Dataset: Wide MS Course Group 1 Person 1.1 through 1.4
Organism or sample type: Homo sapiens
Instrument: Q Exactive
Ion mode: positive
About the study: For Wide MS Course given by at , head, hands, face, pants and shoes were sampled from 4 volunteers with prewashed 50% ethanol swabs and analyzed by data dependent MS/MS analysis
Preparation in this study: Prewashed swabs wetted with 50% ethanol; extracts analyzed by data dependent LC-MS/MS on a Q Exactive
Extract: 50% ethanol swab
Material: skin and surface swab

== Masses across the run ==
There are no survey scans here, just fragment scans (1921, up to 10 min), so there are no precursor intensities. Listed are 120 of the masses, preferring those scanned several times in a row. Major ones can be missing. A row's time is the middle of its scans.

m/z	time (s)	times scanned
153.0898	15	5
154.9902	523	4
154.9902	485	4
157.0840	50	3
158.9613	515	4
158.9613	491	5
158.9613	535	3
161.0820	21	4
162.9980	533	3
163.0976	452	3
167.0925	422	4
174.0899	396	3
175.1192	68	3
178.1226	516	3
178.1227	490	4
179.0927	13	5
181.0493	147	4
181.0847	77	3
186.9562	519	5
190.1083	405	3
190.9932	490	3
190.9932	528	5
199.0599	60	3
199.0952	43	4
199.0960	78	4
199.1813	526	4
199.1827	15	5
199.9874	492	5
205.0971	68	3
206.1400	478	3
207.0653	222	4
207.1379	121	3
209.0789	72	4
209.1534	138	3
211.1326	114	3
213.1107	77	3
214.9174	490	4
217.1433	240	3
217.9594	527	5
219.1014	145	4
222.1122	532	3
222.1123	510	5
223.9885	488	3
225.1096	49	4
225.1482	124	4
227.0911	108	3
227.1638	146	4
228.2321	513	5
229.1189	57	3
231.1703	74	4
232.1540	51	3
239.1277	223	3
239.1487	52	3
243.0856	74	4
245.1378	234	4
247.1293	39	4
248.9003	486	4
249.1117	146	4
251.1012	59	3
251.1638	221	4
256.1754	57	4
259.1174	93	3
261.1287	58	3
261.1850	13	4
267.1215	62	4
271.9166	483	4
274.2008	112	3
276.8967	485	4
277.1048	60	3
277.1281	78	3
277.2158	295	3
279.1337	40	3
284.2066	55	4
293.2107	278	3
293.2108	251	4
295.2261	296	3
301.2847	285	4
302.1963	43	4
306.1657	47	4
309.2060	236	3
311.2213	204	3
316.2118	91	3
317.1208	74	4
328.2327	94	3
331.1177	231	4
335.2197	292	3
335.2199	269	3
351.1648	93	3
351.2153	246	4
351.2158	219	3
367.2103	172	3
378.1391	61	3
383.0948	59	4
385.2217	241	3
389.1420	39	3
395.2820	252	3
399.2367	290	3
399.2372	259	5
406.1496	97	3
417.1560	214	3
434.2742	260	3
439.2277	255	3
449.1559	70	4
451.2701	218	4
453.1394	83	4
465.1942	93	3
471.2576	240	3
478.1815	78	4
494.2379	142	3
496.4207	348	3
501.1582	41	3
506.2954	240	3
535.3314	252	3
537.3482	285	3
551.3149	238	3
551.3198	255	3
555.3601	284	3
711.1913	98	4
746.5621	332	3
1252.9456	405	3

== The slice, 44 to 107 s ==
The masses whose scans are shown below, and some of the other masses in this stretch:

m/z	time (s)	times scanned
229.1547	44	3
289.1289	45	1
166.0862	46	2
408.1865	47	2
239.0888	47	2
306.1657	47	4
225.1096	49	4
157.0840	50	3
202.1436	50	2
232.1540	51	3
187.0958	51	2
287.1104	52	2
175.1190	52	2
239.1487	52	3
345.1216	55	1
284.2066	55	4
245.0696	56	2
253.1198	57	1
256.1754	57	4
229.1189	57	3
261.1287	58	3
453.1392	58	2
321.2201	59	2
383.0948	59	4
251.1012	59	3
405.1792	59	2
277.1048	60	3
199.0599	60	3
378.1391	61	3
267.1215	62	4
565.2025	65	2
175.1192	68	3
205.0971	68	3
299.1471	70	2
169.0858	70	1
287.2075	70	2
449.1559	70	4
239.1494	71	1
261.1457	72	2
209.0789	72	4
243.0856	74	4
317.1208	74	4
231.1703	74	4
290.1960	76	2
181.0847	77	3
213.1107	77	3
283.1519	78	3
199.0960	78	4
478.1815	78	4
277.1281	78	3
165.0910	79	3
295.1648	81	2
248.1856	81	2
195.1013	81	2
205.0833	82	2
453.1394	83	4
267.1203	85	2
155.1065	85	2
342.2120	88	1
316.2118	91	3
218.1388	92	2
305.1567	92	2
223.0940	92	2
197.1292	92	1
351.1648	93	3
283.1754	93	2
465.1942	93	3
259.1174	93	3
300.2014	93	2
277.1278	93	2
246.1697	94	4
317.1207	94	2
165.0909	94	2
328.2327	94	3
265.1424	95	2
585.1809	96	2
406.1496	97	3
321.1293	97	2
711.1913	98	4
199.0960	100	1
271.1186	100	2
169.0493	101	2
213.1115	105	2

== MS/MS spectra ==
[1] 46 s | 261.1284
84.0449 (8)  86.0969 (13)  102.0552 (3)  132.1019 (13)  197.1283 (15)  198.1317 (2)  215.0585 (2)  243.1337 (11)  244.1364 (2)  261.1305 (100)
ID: Fragments with one fitting formula: 132.1019 C6H14NO2+, 102.0552 C4H8NO2+, 86.0969 C5H12N+, 84.0449 C4H6NO+.

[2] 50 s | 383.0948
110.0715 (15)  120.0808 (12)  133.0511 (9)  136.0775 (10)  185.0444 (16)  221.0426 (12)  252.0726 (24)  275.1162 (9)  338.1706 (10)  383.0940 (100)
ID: Mass differences fit C6H10O5 to 221.0426. Fragments with one fitting formula: 133.0511 C6H5N4+, 120.0808 C8H10N+, 110.0715 C5H8N3+.

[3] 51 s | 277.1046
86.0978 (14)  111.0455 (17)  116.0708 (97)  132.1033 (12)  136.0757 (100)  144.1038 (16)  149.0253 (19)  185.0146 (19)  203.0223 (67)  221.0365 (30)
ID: Fragments with one fitting formula: 136.0757 C8H10NO+, 116.0708 C5H10NO2+.

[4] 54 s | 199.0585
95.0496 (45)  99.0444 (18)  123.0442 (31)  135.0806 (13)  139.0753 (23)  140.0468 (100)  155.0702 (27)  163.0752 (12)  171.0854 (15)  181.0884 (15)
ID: Fragments with one fitting formula: 155.0702 C8H11O3+, 123.0442 C7H7O2+, 99.0444 C5H7O2+.

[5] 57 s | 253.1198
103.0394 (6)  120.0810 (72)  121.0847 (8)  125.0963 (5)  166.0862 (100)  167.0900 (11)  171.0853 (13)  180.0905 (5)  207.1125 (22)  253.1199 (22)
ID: Fragments with one fitting formula: 125.0963 C8H13O+, 120.0810 C8H10N+, 103.0394 C4H7O3+.

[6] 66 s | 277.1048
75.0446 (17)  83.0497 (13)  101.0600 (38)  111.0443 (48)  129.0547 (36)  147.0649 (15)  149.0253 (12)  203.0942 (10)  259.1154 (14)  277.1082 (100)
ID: Fragments with one fitting formula: 129.0547 C6H9O3+, 111.0443 C6H7O2+, 101.0600 C5H9O2+, 83.0497 C5H7O+, 75.0446 C3H7O2+.

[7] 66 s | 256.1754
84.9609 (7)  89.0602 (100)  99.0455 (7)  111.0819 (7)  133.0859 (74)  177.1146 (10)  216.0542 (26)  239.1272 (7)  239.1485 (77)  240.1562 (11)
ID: Tentatively pentaethylene glycol, OCCOCCOCCOCCOCCO (C10H22O6, [M+NH4]+).
Ranked candidates for C10H22O6 [M+NH4]+:
0.52 pentaethylene glycol, OCCOCCOCCOCCOCCO
0.48 none of these
Assigned peaks:
89.0602 = C4H9O2+
133.0859 = C6H13O3+
239.1485 = C10H23O6+ (loss of NH3)

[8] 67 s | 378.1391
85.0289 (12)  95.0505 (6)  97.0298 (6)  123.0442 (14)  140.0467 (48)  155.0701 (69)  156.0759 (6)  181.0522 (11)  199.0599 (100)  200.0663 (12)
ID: Glucosyringic acid, COc1cc(C(=O)O)cc(OC)c1OC1OC(CO)C(O)C(O)C1O or a close isomer (C15H20O10, [M+NH4]+).
Ranked candidates for C15H20O10 [M+NH4]+:
0.40 Glucosyringic acid, COc1cc(C(=O)O)cc(OC)c1OC1OC(CO)C(O)C(O)C1O
0.12 Benzoic acid + 1O, 2MeO, O-Hex, COc1cc(C(=O)OC2OC(CO)C(O)C(O)C2O)cc(OC)c1O
0.48 none of these
Assigned peaks:
85.0289 = C4H5O2+
123.0442 = C7H7O2+
140.0467 = C7H8O3+•
155.0701 = C8H11O3+
181.0522 = C12H7NO+•
199.0599 = C9H11O5+ (loss of C6H13NO5)

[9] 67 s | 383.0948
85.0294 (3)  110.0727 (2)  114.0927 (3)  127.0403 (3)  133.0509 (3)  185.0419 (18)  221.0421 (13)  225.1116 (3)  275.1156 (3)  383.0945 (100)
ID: Appears at about the same time as scan 8, and the two masses fit one molecule, C15H20O10, as [M+NH4]+ there and [M+Na]+ here. From this scan alone: Likely Benzoic acid + 1O, 2MeO, O-Hex, COc1cc(C(=O)OC2OC(CO)C(O)C(O)C2O)cc(OC)c1O or a close isomer (C15H20O10, [M+Na]+).
Ranked candidates for C15H20O10 [M+Na]+:
0.13 Benzoic acid + 1O, 2MeO, O-Hex, COc1cc(C(=O)OC2OC(CO)C(O)C(O)C2O)cc(OC)c1O
0.04 Glucosyringic acid, COc1cc(C(=O)O)cc(OC)c1OC1OC(CO)C(O)C(O)C1O
0.83 none of these
Assigned peaks:
185.0419 = C6H10NaO5+ (loss of C9H10O5)
221.0421 = C9H10NaO5+ (loss of C6H10O5)
225.1116 = C12H17O4+ (loss of C3H3NaO6)
383.0945 = C15H20NaO10+ precursor

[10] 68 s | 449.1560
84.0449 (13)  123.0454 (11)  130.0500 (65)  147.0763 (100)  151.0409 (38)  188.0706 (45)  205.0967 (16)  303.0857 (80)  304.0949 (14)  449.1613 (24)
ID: Likely formula C21H24N2O9 ([M+H]+, ion C21H25N2O9+).
Ranked candidates for C21H24N2O9 [M+H]+:
0.15 NC(=O)CCC(NCc1c(O)cc(O)c2c1OC(c1ccc(O)c(O)c1)C(O)C2)C(=O)O (in silico)
0.85 none of these
Assigned peaks:
84.0449 = C4H6NO+
130.0500 = C5H8NO3+
147.0763 = C5H11N2O3+
188.0706 = C11H10NO2+
205.0967 = C11H13N2O2+
303.0857 = C16H15O6+ (loss of C5H10N2O3)
304.0949 = C16H16O6+•

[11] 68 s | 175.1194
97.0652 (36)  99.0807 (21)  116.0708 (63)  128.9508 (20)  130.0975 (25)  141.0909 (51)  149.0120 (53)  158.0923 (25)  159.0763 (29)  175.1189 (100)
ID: Likely Arginine, NC(N)=NCCCC(N)C(=O)O or a close isomer (C6H14N4O2, [M+H]+).

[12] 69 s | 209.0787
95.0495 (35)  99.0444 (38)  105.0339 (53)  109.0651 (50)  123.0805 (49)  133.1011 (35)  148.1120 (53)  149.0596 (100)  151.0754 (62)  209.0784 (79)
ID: Fragments with one fitting formula: 123.0805 C8H11O+, 109.0651 C7H9O+, 99.0444 C5H7O2+, 95.0495 C6H7O+.

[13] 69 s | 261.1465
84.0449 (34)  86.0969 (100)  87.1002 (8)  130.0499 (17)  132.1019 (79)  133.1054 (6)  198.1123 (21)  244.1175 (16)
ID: Fragments with one fitting formula: 132.1019 C6H14NO2+, 130.0499 C5H8NO3+, 86.0969 C5H12N+, 84.0449 C4H6NO+.

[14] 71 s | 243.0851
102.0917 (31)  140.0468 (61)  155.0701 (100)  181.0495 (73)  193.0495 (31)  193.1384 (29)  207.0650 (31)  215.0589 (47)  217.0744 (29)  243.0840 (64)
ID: Mass differences fit 2 H2O to 207.0650. Fragments with one fitting formula: 155.0701 C8H11O3+.

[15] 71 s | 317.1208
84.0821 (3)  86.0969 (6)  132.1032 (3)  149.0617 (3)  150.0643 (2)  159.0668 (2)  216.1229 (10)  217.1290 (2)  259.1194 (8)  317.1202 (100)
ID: Fragments with one fitting formula: 159.0668 C8H7N4+, 86.0969 C5H12N+.

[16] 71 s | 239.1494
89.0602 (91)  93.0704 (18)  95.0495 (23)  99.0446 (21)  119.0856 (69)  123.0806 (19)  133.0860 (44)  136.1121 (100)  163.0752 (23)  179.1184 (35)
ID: The ion is C10H23O6+. This scan alone may not settle the call.

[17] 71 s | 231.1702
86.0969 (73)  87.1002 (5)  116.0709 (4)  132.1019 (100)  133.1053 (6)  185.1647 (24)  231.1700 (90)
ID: Likely formula C11H22N2O3 ([M+H]+, ion C11H23N2O3+).
Ranked candidates for C11H22N2O3 [M+H]+:
0.25 Valylleucine, CC(C)CC(NC(=O)C(N)C(C)C)C(=O)O
0.11 ValylIsoleucine, CCC(C)C(NC(=O)C(N)C(C)C)C(=O)O
0.04 Leucylvaline, CC(C)CC(N)C(=O)NC(C(=O)O)C(C)C
0.60 none of these
Assigned peaks:
86.0969 = C5H12N+ (loss of C6H11NO3)
116.0709 = C5H10NO2+ (loss of C6H13NO)
132.1019 = C6H14NO2+ (loss of C5H9NO)
185.1647 = C10H21N2O+ (loss of CH2O2)
231.1700 = C11H23N2O3+ precursor

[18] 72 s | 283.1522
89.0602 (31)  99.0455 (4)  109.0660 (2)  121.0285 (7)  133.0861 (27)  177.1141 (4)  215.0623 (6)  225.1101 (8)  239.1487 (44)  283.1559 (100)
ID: Fragments with one fitting formula: 133.0861 C6H13O3+, 89.0602 C4H9O2+.

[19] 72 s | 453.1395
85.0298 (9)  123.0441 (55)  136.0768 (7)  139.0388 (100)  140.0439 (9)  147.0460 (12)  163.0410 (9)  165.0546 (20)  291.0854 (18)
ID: [M+H]+ of C21H24O11; a weak lead is Catechin 7-O-glucopyranoside, OCC1OC(Oc2cc(O)c3c(c2)OC(c2ccc(O)c(O)c2)C(O)C3)C(O)C(O)C1O or something close to it.
Assigned peaks:
123.0441 = C7H7O2+
139.0388 = C7H7O3+
165.0546 = C9H9O3+
291.0854 = C15H15O6+ (loss of C6H10O5)

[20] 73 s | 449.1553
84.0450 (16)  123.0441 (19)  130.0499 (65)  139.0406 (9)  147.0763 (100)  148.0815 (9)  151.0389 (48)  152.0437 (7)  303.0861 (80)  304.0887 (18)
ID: Likely formula C21H24N2O9 ([M+H]+, ion C21H25N2O9+).
Ranked candidates for C21H24N2O9 [M+H]+:
0.15 NC(=O)CCC(NCc1c(O)cc(O)c2c1OC(c1ccc(O)c(O)c1)C(O)C2)C(=O)O (in silico)
0.85 none of these
Assigned peaks:
84.0450 = C4H6NO+
123.0441 = C7H7O2+
130.0499 = C5H8NO3+
147.0763 = C5H11N2O3+
151.0389 = C8H7O3+
303.0861 = C16H15O6+ (loss of C5H10N2O3)

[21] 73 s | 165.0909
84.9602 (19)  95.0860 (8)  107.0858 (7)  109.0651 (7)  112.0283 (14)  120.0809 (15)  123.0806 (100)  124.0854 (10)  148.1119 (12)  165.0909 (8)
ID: Mass differences fit C2H2O to 123.0806. Candidate ion formulas, none certain: C10H13O2+ 0.85. If C10H13O2+: assigned product ions: 123.0806 C8H11O+, 109.0651 C7H9O+, 107.0858 C8H11+, 95.0860 C7H11+.

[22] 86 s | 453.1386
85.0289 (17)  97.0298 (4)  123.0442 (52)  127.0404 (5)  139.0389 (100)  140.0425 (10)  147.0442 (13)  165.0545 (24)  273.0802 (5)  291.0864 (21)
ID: [M+H]+ of C21H24O11; a weak lead is Catechin 7-O-glucopyranoside, OCC1OC(Oc2cc(O)c3c(c2)OC(c2ccc(O)c(O)c2)C(O)C3)C(O)C(O)C1O or something close to it.
Assigned peaks:
85.0289 = C4H5O2+
123.0442 = C7H7O2+
139.0389 = C7H7O3+
147.0442 = C9H7O2+
165.0545 = C9H9O3+
291.0864 = C15H15O6+ (loss of C6H10O5)

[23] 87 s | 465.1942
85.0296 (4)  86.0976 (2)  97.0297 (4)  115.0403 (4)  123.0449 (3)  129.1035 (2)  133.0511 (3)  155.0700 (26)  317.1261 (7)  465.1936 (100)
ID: Fragments with one fitting formula: 155.0700 C8H11O3+, 133.0511 C6H5N4+.

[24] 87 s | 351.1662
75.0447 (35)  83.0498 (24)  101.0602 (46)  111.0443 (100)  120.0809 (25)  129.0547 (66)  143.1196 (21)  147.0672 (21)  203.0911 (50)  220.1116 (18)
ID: Fragments with one fitting formula: 129.0547 C6H9O3+, 120.0809 C8H10N+, 111.0443 C6H7O2+, 101.0602 C5H9O2+, 75.0447 C3H7O2+.

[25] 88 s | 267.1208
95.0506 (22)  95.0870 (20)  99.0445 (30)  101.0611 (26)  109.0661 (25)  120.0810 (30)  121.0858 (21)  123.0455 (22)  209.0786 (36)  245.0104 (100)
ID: Fragments with one fitting formula: 121.0858 C5H13O3+, 120.0810 C8H10N+, 99.0445 C5H7O2+.

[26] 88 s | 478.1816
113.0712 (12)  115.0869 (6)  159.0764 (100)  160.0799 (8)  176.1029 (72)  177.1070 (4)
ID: Fragments with one fitting formula: 159.0764 C6H11N2O3+, 115.0869 C5H11N2O+, 113.0712 C5H9N2O+.

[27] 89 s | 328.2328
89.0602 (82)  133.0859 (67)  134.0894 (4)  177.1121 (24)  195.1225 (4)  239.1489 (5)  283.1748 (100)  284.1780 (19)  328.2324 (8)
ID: Tentatively CCOCCOCCOCCOCCOCCOCCO (C14H30O7, [M+NH4]+). Class: Organooxygen compounds.
Ranked candidates for C14H30O7 [M+NH4]+:
0.62 CCOCCOCCOCCOCCOCCOCCO
0.38 none of these
Assigned peaks:
89.0602 = C4H9O2+
133.0859 = C6H13O3+
177.1121 = C8H17O4+
195.1225 = C8H19O5+ (loss of C6H15NO2)
239.1489 = C10H23O6+ (loss of C4H11NO)
283.1748 = C12H27O7+ (loss of C2H7N)
328.2324 = C14H34NO7+ precursor

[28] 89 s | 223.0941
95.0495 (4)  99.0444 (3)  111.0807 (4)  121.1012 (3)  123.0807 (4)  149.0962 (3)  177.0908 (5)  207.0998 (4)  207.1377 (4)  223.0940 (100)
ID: Ion formula probably C10H16NaO4+.

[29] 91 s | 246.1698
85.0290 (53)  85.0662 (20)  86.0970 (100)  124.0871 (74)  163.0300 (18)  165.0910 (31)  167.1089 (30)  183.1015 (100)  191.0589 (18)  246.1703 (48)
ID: The ion is C12H24NO4+.

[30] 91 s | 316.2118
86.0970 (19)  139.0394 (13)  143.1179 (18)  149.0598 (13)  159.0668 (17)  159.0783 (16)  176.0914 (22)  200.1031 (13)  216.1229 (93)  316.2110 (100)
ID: Likely formula C16H29NO5 ([M+H]+, ion C16H30NO5+). Class: Fatty Acyls.
Ranked candidates for C16H29NO5 [M+H]+:
0.38 COC(=O)CCC(=O)OCCN1C(C)(C)CC(O)CC1(C)C
0.20 C=C(CC(=O)OC)OOCCN1C(C)(C)CC(O)CC1(C)C
0.42 none of these
Assigned peaks:
86.0970 = C5H12N+
139.0394 = C7H7O3+
149.0598 = C9H9O2+
176.0914 = C7H14NO4+ (loss of C9H16O)
216.1229 = C10H18NO4+ (loss of C6H12O)
316.2110 = C16H30NO5+ precursor

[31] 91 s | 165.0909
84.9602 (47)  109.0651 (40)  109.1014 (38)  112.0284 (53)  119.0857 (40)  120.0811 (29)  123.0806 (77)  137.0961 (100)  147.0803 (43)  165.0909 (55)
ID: Mass differences fit H2O to 147.0803, CO to 137.0961, C2H2O to 123.0806, CH2O2 to 119.0857. Fragments with one fitting formula: 137.0961 C9H13O+, 123.0806 C8H11O+, 120.0811 C8H10N+, 119.0857 C9H11+, 109.1014 C8H13+, 109.0651 C7H9O+.

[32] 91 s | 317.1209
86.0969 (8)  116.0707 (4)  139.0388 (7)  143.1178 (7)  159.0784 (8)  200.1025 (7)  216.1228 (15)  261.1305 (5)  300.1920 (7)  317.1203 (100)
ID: Fragments with one fitting formula: 143.1178 C7H15N2O+, 139.0388 C7H7O3+, 116.0707 C5H10NO2+, 86.0969 C5H12N+.

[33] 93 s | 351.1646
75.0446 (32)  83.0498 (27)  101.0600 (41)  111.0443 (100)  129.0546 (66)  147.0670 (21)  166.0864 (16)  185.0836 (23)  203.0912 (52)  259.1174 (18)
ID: Fragments with one fitting formula: 166.0864 C9H12NO2+, 129.0546 C6H9O3+, 111.0443 C6H7O2+, 101.0600 C5H9O2+, 83.0498 C5H7O+, 75.0446 C3H7O2+.

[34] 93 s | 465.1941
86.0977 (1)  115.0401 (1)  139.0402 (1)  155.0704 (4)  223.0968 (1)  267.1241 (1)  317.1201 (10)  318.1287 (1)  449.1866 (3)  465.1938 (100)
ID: Fragments with one fitting formula: 155.0704 C8H11O3+.

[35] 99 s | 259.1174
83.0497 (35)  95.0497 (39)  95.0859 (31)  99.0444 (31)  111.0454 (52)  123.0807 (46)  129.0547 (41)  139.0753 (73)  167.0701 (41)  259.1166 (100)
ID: Fragments with one fitting formula: 129.0547 C6H9O3+, 123.0807 C8H11O+, 99.0444 C5H7O2+, 95.0859 C7H11+, 95.0497 C6H7O+, 83.0497 C5H7O+.

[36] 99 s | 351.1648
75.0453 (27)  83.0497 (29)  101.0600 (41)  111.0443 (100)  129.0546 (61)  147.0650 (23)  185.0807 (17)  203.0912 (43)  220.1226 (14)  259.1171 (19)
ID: Likely formula C15H26O9 ([M+H]+, ion C15H27O9+).
Assigned peaks:
83.0497 = C5H7O+
101.0600 = C5H9O2+
111.0443 = C6H7O2+
129.0546 = C6H9O3+
147.0650 = C6H11O4+
185.0807 = C9H13O4+ (loss of C6H14O5)
203.0912 = C9H15O5+ (loss of C6H12O4)
259.1171 = C12H19O6+ (loss of C3H8O3)

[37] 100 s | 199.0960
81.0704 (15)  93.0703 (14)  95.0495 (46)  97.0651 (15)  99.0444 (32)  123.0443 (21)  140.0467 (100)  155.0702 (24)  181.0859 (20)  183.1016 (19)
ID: Likely formula C10H14O4 ([M+H]+, ion C10H15O4+). This scan alone may not settle the call.
Assigned peaks:
81.0704 = C6H9+ (loss of C4H6O4)
93.0703 = C7H9+ (loss of C3H6O4)
95.0495 = C6H7O+ (loss of C4H8O3)
97.0651 = C6H9O+ (loss of C4H6O3)
99.0444 = C5H7O2+ (loss of C5H8O2)
123.0443 = C7H7O2+ (loss of C3H8O2)
140.0467 = C7H8O3+•
155.0702 = C8H11O3+ (loss of C2H4O)
181.0859 = C10H13O3+ (loss of H2O)

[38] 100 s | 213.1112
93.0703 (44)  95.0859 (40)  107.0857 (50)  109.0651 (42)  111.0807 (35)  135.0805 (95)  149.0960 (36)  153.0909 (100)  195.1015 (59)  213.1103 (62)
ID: Mass differences fit H2O to 195.1015, C2H4O2 to 153.0909, CH2O2 + H2O to 149.0960. Fragments with one fitting formula: 149.0960 C10H13O+, 135.0805 C9H11O+, 111.0807 C7H11O+, 109.0651 C7H9O+, 107.0857 C8H11+, 95.0859 C7H11+, 93.0703 C7H9+.

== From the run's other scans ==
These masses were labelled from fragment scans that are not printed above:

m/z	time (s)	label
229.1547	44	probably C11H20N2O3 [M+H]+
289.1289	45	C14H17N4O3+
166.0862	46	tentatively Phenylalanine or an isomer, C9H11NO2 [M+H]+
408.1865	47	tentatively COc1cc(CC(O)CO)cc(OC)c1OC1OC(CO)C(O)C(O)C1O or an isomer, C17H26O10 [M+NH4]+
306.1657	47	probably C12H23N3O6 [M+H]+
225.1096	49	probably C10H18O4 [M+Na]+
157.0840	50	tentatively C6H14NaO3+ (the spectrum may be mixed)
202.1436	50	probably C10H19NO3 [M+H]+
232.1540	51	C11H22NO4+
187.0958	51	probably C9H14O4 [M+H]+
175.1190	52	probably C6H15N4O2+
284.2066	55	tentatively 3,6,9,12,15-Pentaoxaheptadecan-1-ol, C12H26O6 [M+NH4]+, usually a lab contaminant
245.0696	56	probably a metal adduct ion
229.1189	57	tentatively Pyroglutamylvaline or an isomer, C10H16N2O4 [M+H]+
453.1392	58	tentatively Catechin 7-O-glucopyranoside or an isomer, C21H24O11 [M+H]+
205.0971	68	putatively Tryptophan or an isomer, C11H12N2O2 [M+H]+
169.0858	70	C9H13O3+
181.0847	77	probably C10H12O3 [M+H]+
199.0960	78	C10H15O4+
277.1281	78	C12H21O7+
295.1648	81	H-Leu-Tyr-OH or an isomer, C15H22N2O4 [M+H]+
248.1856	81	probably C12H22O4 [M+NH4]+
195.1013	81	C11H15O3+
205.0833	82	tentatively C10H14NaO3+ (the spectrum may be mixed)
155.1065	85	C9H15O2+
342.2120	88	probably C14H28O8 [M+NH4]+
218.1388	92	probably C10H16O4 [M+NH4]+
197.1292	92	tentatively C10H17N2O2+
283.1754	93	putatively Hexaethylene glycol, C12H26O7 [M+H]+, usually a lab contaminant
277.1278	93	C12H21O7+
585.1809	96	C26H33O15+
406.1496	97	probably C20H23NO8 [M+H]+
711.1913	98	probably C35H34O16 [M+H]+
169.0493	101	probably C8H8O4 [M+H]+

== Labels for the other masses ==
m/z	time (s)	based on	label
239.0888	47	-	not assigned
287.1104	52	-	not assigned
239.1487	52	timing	probably [M+H]+ of the molecule that gives 256.1754 (tentatively pentaethylene glycol), usually a lab contaminant
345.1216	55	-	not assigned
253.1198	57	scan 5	not assigned
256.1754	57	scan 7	tentatively pentaethylene glycol, C10H22O6 [M+NH4]+, usually a lab contaminant
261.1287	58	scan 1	not assigned
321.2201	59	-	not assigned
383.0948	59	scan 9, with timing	likely Benzoic acid + 1O, 2MeO, O-Hex or an isomer, C15H20O10 [M+Na]+, though it may just be [M+Na]+ of the molecule that gives 378.1391 (Glucosyringic acid or an isomer)
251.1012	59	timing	probably [M+Na]+ of the molecule that gives 229.1189 (tentatively Pyroglutamylvaline or an isomer)
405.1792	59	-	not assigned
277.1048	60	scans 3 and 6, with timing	probably [M+K]+ of the molecule that gives 256.1754 (tentatively pentaethylene glycol), usually a lab contaminant
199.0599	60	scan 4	not assigned
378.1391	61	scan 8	Glucosyringic acid or an isomer, C15H20O10 [M+NH4]+
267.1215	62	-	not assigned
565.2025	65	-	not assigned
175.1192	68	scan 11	likely Arginine or an isomer, C6H14N4O2 [M+H]+
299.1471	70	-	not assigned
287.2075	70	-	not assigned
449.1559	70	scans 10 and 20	probably C21H24N2O9 [M+H]+
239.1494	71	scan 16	probably C10H23O6+
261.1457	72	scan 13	not assigned
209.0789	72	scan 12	not assigned
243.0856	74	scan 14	not assigned
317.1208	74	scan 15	not assigned
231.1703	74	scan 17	probably C11H22N2O3 [M+H]+
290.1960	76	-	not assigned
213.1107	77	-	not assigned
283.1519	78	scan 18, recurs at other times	not assigned (perhaps background, or a peak's tail)
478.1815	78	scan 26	not assigned
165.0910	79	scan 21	not assigned
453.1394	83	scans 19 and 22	tentatively Catechin 7-O-glucopyranoside or an isomer, C21H24O11 [M+H]+
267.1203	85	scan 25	not assigned
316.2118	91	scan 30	probably C16H29NO5 [M+H]+
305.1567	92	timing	probably [M+Na]+ of the molecule that gives 283.1754 (putatively Hexaethylene glycol), usually a lab contaminant
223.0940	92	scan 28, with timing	probably [M+Na]+ of the molecule that gives 218.1388 (C10H16O4)
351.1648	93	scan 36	probably C15H26O9 [M+H]+
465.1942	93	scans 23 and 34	not assigned
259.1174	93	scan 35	not assigned
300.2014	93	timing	probably [M+NH4]+ of the molecule that gives 283.1754 (putatively Hexaethylene glycol), usually a lab contaminant
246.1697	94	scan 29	probably C12H24NO4+
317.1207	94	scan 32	not assigned
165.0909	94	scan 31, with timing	probably [M+H-2H2O]+ of the molecule that gives 218.1388 (C10H16O4)
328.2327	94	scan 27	tentatively CCOCCOCCOCCOCCOCCOCCO, C14H30O7 [M+NH4]+, usually a lab contaminant
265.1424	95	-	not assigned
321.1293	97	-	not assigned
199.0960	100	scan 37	probably C10H14O4 [M+H]+
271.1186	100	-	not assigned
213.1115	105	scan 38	not assigned

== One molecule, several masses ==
- At 57 s, 3 masses probably come from one molecule, tentatively pentaethylene glycol (C10H22O6), usually a lab contaminant: 256.1754 [M+NH4]+, 239.1487 [M+H]+ and 277.1048 [M+K]+.
- At 57 s, 2 masses probably come from one molecule, tentatively Pyroglutamylvaline or an isomer (C10H16N2O4): 229.1189 [M+H]+ and 251.1012 [M+Na]+.
- At 92 s, 3 masses probably come from one molecule, C10H16O4: 218.1388 [M+NH4]+, 223.0940 [M+Na]+ and 165.0909 [M+H-2H2O]+.
- At 93 s, 3 masses probably come from one molecule, putatively Hexaethylene glycol (C12H26O7), usually a lab contaminant: 283.1754 [M+H]+, 305.1567 [M+Na]+ and 300.2014 [M+NH4]+.